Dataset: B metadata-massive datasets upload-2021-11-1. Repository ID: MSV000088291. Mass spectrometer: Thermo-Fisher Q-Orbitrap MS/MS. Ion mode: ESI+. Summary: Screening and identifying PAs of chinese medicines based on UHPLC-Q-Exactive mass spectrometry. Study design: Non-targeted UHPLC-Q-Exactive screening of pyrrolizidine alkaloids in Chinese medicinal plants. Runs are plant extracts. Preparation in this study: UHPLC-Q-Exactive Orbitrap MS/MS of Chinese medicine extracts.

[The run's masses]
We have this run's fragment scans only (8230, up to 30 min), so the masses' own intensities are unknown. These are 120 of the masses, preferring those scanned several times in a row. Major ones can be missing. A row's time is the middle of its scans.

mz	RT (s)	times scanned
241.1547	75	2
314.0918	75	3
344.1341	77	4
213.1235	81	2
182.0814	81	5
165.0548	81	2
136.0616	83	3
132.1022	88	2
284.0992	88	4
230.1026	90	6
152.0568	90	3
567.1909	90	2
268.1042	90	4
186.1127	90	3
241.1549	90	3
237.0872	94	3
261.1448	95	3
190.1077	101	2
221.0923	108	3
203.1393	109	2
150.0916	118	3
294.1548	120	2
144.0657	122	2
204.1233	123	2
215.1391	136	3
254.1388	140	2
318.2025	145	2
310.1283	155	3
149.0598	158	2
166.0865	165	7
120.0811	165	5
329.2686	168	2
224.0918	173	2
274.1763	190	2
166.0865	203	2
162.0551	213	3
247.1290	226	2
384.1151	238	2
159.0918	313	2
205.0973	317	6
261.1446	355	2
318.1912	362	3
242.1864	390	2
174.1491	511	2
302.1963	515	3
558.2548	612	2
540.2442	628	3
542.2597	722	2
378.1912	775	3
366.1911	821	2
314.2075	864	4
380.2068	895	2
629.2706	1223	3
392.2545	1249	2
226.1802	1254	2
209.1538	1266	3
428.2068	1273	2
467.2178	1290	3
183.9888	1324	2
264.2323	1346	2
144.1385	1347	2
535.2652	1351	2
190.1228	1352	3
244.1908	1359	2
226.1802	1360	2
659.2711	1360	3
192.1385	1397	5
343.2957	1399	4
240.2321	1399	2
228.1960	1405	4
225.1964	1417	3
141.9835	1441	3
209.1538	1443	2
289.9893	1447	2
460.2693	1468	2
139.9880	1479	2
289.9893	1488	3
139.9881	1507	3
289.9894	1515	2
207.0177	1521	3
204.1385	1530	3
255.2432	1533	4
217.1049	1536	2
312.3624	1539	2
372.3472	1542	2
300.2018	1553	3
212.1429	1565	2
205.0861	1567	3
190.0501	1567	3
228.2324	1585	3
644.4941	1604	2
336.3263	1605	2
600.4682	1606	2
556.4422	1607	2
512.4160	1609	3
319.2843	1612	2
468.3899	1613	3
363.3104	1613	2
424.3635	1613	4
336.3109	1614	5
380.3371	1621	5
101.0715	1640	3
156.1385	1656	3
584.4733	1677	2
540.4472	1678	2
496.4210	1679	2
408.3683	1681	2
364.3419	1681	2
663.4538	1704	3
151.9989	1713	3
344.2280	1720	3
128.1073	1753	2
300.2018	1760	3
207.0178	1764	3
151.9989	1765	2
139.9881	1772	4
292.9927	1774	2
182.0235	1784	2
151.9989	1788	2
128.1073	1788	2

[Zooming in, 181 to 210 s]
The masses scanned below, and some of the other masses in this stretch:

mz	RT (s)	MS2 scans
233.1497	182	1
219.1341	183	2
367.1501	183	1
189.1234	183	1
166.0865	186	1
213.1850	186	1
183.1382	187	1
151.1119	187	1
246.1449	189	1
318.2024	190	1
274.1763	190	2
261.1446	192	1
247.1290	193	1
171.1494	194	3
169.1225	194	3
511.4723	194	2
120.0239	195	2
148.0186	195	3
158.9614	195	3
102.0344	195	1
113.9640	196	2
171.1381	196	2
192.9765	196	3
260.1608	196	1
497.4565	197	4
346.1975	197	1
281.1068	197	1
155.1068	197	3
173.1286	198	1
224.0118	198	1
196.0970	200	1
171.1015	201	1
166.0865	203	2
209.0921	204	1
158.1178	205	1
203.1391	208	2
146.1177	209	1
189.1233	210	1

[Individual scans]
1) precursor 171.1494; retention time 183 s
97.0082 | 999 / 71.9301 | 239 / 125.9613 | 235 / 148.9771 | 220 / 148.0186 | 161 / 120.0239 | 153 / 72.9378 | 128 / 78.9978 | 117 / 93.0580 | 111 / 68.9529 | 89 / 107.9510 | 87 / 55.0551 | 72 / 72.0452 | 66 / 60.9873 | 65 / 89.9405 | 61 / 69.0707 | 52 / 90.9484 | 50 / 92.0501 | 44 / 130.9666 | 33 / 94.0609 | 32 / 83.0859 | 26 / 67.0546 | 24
Ion formula probably C9H19N2O+. The call may need more than this one scan. Much of the strong signal is not assigned to this ion.

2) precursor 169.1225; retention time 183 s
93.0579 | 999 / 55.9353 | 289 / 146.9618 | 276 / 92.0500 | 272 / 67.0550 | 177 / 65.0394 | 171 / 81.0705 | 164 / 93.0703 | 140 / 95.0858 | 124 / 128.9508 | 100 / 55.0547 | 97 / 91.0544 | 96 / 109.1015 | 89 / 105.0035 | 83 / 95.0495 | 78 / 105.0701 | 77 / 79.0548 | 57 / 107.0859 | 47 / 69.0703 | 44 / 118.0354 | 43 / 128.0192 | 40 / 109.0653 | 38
Likely formula C10H16O2 ([M+H]+, ion C10H17O2+). Much of the strong signal is not assigned to this ion.

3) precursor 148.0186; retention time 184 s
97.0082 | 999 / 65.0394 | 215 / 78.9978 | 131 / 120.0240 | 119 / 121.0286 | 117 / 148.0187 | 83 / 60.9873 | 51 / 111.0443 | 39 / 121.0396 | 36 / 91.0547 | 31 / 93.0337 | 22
The ion is C11H2N+. Possibly formed in the source.

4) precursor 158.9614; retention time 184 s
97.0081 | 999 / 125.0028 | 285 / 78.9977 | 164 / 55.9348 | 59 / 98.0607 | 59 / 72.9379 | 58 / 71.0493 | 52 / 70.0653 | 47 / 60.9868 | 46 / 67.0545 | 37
No confident match or formula.

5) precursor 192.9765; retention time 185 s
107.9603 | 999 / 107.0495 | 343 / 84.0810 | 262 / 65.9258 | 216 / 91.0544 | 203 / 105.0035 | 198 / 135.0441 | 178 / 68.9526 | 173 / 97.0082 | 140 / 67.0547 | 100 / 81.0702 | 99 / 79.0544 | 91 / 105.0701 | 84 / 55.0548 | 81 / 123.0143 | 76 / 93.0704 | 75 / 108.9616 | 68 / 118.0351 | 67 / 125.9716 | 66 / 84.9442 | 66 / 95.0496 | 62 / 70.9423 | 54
Unassigned.

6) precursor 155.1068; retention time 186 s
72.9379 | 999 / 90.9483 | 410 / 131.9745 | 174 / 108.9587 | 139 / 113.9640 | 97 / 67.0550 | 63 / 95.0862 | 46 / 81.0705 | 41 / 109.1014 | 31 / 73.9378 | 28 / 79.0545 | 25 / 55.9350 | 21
Likely formula C9H14O2 ([M+H]+, ion C9H15O2+). Much of the strong signal is not assigned to this ion.

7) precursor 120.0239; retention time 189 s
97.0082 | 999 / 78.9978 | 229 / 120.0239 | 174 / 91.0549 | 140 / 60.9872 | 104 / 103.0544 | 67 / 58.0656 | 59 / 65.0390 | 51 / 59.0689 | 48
Not annotated.

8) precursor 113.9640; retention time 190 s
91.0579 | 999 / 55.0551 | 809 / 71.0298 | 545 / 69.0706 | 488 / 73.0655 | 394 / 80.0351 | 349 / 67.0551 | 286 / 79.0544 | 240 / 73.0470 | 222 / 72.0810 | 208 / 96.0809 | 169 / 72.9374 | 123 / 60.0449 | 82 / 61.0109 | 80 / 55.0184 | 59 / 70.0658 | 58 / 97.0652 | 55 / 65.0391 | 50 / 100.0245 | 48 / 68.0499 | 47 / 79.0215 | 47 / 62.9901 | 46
Unassigned.

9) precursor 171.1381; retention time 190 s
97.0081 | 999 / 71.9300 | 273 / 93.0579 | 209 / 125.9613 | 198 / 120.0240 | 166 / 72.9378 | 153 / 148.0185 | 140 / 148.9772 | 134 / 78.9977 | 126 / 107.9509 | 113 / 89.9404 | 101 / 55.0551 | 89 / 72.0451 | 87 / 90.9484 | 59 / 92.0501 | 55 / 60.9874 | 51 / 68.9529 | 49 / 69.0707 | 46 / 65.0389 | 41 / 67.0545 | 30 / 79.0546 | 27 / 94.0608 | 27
Likely formula C10H18O2 ([M+H]+, ion C10H19O2+). Much of the strong signal is not assigned to this ion.

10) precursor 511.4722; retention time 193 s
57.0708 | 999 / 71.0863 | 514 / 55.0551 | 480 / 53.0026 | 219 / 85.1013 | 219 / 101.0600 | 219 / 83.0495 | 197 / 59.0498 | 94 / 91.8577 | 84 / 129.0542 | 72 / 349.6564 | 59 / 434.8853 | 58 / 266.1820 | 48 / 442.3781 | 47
Ion formula probably C32H63O4+.
Peaks: 53.0026 C3HO+ | 55.0551 C4H7+ | 57.0708 C4H9+ | 59.0498 C3H7O+ | 71.0863 C5H11+ | 83.0495 C5H7O+ | 85.1013 C6H13+ | 101.0600 C5H9O2+ | 129.0542 C6H9O3+

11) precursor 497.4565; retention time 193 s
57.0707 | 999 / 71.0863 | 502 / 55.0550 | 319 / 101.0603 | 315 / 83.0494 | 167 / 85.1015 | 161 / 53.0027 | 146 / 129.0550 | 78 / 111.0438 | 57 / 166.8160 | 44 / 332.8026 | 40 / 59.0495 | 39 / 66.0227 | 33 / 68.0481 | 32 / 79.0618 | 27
Ion formula probably C31H61O4+.
Peaks: 53.0027 C3HO+ | 55.0550 C4H7+ | 57.0707 C4H9+ | 71.0863 C5H11+ | 83.0494 C5H7O+ | 85.1015 C6H13+ | 101.0603 C5H9O2+ | 111.0438 C6H7O2+ | 129.0550 C6H9O3+

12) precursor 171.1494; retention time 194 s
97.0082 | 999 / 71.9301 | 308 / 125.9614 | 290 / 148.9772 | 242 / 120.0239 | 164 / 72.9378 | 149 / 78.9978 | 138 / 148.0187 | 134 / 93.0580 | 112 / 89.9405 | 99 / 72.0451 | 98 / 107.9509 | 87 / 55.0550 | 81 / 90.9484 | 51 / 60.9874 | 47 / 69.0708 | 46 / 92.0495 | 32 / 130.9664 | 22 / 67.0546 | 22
Ion formula probably C9H19N2O+. The call may need more than this one scan. Much of the strong signal is not assigned to this ion.

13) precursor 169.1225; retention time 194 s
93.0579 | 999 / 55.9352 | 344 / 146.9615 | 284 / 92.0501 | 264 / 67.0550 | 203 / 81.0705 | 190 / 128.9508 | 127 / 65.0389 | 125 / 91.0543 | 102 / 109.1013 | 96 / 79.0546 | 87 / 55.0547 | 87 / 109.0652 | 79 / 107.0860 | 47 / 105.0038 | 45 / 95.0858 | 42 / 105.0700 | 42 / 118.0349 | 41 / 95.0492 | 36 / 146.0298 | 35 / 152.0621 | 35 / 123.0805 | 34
Likely formula C10H16O2 ([M+H]+, ion C10H17O2+). Much of the strong signal is not assigned to this ion.

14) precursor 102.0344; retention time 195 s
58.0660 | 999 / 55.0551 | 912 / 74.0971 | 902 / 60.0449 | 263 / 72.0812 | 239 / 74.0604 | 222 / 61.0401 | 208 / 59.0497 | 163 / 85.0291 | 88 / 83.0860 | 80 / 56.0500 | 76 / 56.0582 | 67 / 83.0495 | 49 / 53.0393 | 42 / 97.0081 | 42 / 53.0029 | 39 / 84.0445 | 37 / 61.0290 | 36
Not annotated.

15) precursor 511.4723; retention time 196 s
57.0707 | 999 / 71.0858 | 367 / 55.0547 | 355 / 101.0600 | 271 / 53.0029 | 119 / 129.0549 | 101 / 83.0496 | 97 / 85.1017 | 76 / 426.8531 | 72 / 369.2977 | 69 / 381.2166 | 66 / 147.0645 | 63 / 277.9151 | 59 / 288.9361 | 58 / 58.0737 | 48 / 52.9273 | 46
Ion formula probably C32H63O4+. Likely class: Fatty Acyls.
Peaks: 53.0029 C3HO+ | 55.0547 C4H7+ | 57.0707 C4H9+ | 71.0858 C5H11+ | 83.0496 C5H7O+ | 85.1017 C6H13+ | 101.0600 C5H9O2+ | 129.0549 C6H9O3+

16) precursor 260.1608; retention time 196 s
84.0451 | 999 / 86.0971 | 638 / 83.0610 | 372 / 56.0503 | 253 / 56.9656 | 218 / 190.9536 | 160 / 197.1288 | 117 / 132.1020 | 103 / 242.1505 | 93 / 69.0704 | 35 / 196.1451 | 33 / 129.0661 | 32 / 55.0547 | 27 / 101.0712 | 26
Likely formula C11H21N3O4 ([M+H]+, ion C11H22N3O4+).
Candidates for C11H21N3O4 [M+H]+, with the chance of each: Gln-Leu, CC(C)CC(NC(=O)C(N)CCC(N)=O)C(=O)O 8% | Gln-Ile, CCC(C)C(NC(=O)C(N)CCC(N)=O)C(=O)O 3% | other 89%
Peaks: 56.0503 C3H6N+ | 83.0610 C4H7N2+ | 84.0451 C4H6NO+ | 86.0971 C5H12N+ | 132.1020 C6H14NO2+ | 197.1288 C10H17N2O2+ | 242.1505 C11H20N3O3+

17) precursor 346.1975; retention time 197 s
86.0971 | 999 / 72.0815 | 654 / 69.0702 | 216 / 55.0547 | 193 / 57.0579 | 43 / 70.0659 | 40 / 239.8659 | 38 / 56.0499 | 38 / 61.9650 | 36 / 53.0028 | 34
Tentatively Ile-Asp-Val, CCC(C)C(N)C(=O)NC(CC(=O)O)C(=O)NC(C(=O)O)C(C)C or a related isomer (C15H27N3O6, [M+H]+).
Peaks: 55.0547 C4H7+ | 69.0702 C5H9+ | 70.0659 C4H8N+ | 72.0815 C4H10N+ | 86.0971 C5H12N+

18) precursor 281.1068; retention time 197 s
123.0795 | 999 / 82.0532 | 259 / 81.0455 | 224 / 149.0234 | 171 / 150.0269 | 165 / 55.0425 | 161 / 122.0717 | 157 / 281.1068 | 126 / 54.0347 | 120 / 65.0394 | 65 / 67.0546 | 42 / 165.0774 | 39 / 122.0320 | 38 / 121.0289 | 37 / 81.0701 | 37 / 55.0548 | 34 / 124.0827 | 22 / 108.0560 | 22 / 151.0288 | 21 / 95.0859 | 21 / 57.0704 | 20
Likely formula C12H16N4O2S ([M+H]+, ion C12H17N4O2S+).
Candidates for C12H16N4O2S [M+H]+, with the chance of each: Cc1ncc(Cn2c(C)c(CCO)sc2=O)c(N)n1 50% | other 50%
Peaks: 54.0347 C3H4N+ | 65.0394 C5H5+ | 67.0546 C5H7+ | 81.0455 C4H5N2+ | 122.0717 C6H8N3+ | 123.0795 C6H9N3+• | 281.1068 C12H17N4O2S+ (precursor)

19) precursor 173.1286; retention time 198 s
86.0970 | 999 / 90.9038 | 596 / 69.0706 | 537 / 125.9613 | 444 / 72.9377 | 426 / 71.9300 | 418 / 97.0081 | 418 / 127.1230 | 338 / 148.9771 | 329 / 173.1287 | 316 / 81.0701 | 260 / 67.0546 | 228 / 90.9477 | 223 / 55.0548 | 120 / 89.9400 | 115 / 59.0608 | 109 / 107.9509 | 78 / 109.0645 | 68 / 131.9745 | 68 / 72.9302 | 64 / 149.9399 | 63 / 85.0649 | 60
Likely formula C8H16N2O2 ([M+H]+, ion C8H17N2O2+). Much of the strong signal is not assigned to this ion.

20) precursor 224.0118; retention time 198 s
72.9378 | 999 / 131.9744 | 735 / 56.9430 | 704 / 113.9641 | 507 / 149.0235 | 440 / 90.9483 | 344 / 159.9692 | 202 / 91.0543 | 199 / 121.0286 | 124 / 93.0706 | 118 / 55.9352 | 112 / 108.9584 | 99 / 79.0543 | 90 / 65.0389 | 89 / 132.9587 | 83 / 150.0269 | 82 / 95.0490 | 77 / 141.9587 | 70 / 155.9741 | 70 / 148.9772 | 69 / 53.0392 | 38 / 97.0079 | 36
Reads as inorganic or metal-containing ion.

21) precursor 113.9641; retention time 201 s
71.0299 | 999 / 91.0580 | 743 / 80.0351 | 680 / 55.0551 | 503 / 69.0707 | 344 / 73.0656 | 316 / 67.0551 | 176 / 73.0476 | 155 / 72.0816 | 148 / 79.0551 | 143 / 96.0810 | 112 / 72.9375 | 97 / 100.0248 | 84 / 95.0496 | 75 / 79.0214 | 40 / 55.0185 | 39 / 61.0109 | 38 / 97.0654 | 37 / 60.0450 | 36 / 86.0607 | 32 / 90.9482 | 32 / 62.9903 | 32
No annotation.

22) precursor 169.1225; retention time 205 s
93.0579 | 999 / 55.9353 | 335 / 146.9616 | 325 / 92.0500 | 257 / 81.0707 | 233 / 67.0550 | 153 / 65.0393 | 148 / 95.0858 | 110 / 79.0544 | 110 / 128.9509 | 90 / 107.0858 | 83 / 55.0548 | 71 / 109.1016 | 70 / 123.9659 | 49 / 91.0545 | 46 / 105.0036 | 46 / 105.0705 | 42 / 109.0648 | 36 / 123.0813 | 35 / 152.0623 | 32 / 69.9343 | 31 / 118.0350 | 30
Likely formula C10H16O2 ([M+H]+, ion C10H17O2+). Much of the strong signal is not assigned to this ion.

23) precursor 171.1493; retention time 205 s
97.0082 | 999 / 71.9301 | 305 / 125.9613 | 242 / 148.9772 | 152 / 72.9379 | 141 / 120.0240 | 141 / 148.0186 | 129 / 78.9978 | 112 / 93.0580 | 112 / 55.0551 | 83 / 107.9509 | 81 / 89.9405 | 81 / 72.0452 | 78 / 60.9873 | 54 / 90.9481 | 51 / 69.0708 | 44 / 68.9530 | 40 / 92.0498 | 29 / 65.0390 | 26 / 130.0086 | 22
Ion formula probably C9H19N2O+. The call may need more than this one scan. Much of the strong signal is not assigned to this ion.

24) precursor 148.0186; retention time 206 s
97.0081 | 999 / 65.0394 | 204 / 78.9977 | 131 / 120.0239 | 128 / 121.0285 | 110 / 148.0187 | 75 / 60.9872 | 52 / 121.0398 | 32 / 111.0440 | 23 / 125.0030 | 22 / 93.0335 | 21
The ion is C11H2N+. Possibly formed in the source.

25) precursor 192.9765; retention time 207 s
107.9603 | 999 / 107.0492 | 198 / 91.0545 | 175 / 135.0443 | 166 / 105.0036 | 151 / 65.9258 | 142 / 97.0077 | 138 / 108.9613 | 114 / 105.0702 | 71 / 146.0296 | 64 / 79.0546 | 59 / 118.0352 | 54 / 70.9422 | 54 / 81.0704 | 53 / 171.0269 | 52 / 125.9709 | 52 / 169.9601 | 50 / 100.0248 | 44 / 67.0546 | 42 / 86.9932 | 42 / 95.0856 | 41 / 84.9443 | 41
Unknown.

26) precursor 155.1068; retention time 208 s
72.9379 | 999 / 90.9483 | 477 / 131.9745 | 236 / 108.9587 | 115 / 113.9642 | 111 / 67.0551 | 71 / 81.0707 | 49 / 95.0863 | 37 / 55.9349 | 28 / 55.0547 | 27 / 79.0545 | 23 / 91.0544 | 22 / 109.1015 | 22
Likely formula C9H14O2 ([M+H]+, ion C9H15O2+). Much of the strong signal is not assigned to this ion.

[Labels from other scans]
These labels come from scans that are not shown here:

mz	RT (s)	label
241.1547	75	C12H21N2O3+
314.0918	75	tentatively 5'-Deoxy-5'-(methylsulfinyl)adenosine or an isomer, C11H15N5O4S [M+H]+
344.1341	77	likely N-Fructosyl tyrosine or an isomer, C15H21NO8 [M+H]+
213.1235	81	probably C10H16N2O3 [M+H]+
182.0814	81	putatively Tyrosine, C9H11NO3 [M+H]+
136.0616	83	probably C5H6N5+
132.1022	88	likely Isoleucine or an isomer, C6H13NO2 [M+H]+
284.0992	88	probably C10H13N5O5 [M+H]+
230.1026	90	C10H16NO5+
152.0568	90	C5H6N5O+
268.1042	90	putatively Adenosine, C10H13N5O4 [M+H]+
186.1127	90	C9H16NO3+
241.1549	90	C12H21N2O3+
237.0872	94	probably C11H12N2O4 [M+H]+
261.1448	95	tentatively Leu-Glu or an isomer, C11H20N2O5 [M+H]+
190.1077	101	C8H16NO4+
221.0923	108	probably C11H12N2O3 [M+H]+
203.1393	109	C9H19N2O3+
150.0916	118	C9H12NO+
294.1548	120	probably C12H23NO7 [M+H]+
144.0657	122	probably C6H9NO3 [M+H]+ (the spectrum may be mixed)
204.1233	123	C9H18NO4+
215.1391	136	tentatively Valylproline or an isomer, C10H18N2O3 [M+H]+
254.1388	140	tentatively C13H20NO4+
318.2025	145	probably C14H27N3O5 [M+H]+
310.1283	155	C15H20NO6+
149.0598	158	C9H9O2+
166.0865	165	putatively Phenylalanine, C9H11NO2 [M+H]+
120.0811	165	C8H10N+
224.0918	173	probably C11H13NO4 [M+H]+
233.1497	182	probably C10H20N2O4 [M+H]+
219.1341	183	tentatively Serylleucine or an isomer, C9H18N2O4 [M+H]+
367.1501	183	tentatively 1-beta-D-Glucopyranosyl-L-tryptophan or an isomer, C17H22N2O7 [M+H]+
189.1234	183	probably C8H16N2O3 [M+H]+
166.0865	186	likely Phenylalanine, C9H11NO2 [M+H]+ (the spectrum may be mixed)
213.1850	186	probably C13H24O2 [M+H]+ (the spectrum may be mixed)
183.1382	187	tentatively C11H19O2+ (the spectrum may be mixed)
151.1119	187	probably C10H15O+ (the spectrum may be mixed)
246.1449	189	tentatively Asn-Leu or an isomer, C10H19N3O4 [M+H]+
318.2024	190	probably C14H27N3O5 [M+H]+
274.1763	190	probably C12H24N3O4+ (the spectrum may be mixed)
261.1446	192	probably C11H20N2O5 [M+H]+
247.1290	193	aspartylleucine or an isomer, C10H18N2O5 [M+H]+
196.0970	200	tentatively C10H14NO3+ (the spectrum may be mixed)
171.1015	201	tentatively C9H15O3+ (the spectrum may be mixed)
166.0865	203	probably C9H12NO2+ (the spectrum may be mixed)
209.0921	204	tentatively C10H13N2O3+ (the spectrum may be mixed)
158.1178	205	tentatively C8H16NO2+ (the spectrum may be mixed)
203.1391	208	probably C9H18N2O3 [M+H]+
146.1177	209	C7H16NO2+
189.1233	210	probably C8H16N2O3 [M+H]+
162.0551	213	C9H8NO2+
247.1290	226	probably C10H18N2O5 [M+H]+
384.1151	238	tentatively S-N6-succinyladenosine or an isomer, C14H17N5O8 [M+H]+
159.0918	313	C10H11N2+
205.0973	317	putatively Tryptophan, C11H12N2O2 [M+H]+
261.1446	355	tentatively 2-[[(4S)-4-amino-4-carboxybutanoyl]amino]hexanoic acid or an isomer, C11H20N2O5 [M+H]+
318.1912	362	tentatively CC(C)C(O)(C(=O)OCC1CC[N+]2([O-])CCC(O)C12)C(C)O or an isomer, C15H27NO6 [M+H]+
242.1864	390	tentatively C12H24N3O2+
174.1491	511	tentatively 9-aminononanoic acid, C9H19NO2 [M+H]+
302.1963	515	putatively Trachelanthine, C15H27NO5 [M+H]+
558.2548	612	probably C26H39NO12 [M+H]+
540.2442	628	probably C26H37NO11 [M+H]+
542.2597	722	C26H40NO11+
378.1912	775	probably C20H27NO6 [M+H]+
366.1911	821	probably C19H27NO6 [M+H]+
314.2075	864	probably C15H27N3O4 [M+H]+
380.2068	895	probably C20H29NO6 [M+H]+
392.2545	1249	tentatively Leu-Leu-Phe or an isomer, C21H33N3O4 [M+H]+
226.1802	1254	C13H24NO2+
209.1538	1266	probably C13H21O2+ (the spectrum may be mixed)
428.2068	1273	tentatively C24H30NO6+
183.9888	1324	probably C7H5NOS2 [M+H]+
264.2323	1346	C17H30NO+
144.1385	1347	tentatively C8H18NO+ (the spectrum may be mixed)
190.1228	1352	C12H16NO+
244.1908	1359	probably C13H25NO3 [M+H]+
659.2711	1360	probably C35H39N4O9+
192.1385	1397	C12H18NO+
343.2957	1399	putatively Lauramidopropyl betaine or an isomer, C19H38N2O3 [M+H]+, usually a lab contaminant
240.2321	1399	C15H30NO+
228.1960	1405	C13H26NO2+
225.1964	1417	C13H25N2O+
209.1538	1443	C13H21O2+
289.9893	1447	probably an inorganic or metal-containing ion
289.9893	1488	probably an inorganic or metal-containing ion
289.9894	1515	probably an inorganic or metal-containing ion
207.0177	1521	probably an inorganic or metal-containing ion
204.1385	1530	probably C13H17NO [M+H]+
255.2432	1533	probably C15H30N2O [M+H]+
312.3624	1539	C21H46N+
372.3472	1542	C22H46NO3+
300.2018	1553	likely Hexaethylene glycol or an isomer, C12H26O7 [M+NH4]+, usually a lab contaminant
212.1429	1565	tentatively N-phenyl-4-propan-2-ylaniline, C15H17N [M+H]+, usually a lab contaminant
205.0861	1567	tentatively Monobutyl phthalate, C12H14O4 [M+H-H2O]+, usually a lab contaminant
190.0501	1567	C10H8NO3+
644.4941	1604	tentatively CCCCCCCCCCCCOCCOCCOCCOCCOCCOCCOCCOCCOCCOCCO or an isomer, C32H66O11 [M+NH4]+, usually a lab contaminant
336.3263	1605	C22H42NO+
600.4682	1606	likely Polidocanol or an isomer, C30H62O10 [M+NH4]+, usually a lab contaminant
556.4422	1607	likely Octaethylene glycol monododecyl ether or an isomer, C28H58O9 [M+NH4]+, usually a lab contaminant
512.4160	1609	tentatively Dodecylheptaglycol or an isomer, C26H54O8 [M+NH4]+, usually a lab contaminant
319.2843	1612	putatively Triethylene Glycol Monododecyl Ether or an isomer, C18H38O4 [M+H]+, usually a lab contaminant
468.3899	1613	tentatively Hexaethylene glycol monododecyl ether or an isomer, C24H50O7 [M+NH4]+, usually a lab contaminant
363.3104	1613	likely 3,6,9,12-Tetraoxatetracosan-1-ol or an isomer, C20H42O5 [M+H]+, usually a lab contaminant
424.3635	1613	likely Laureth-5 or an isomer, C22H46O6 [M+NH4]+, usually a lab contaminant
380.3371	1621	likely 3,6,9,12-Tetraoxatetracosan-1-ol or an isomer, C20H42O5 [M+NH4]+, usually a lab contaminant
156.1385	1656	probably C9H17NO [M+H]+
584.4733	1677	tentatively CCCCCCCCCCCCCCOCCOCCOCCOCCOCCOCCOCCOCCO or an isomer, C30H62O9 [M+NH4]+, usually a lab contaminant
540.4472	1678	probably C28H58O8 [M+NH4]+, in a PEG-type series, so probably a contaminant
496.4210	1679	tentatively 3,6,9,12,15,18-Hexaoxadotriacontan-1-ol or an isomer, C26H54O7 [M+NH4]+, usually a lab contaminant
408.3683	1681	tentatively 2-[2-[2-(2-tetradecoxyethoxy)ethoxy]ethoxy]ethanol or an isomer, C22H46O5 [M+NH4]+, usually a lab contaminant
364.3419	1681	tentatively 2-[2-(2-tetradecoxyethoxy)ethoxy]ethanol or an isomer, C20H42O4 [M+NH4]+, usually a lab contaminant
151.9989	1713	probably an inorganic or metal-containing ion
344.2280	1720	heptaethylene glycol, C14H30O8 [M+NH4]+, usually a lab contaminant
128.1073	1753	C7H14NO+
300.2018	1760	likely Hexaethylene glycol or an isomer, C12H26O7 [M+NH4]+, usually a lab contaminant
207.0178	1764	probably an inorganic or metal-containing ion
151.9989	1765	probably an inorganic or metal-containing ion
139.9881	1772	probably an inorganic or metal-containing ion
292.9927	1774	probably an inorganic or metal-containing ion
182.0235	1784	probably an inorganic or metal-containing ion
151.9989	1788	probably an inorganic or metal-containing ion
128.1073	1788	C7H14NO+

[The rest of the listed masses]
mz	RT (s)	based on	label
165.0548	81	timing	probably [M+H-NH3]+ of the molecule that gives 182.0814 (putatively Tyrosine)
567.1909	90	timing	probably [2M+H]+ of the molecule that gives 284.0992 (C10H13N5O5)
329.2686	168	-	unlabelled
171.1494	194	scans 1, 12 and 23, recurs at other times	tentatively C9H19N2O+ (the spectrum may be mixed) (perhaps background, or a peak's tail)
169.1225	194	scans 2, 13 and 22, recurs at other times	probably C10H16O2 [M+H]+ (the spectrum may be mixed) (perhaps background, or a peak's tail)
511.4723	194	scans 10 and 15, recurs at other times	tentatively C32H63O4+ (perhaps background, or a peak's tail)
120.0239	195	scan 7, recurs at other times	unlabelled (perhaps background, or a peak's tail)
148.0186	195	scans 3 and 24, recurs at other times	probably C11H2N+ (perhaps background, or a peak's tail)
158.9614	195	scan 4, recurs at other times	unlabelled (perhaps background, or a peak's tail)
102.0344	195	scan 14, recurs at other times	unlabelled (perhaps background, or a peak's tail)
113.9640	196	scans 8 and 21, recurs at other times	unlabelled (perhaps background, or a peak's tail)
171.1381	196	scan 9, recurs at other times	probably C10H18O2 [M+H]+ (the spectrum may be mixed) (perhaps background, or a peak's tail)
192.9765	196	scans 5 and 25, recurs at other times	unlabelled (perhaps background, or a peak's tail)
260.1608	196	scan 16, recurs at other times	probably C11H21N3O4 [M+H]+ (perhaps background, or a peak's tail)
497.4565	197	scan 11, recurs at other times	tentatively C31H61O4+ (perhaps background, or a peak's tail)
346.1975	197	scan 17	tentatively Ile-Asp-Val or an isomer, C15H27N3O6 [M+H]+
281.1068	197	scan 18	probably C12H16N4O2S [M+H]+
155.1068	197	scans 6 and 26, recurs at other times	probably C9H14O2 [M+H]+ (the spectrum may be mixed) (perhaps background, or a peak's tail)
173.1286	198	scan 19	probably C8H16N2O2 [M+H]+ (the spectrum may be mixed)
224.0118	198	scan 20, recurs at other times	probably an inorganic or metal-containing ion (perhaps background, or a peak's tail)
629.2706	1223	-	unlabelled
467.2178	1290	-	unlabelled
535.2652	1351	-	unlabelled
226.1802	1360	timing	probably [M+H-H2O]+ of the molecule that gives 244.1908 (C13H25NO3)
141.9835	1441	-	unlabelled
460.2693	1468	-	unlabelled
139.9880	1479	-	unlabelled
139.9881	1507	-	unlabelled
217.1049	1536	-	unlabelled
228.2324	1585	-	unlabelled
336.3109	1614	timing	probably [M+NH4]+ of the molecule that gives 319.2843 (putatively Triethylene Glycol Monododecyl Ether or an isomer), usually a lab contaminant
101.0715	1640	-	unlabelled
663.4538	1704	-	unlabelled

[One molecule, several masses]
- At 81 s, 2 masses probably come from one molecule, putatively Tyrosine (C9H11NO3): 182.0814 [M+H]+ and 165.0548 [M+H-NH3]+.
- At 88 s, 2 masses probably come from one molecule, C10H13N5O5: 284.0992 [M+H]+ and 567.1909 [2M+H]+.
- At 1359 s, 2 masses probably come from one molecule, C13H25NO3: 244.1908 [M+H]+ and 226.1802 [M+H-H2O]+.
- At 1612 s, 2 masses probably come from one molecule, putatively Triethylene Glycol Monododecyl Ether or an isomer (C18H38O4), usually a lab contaminant: 319.2843 [M+H]+ and 336.3109 [M+NH4]+.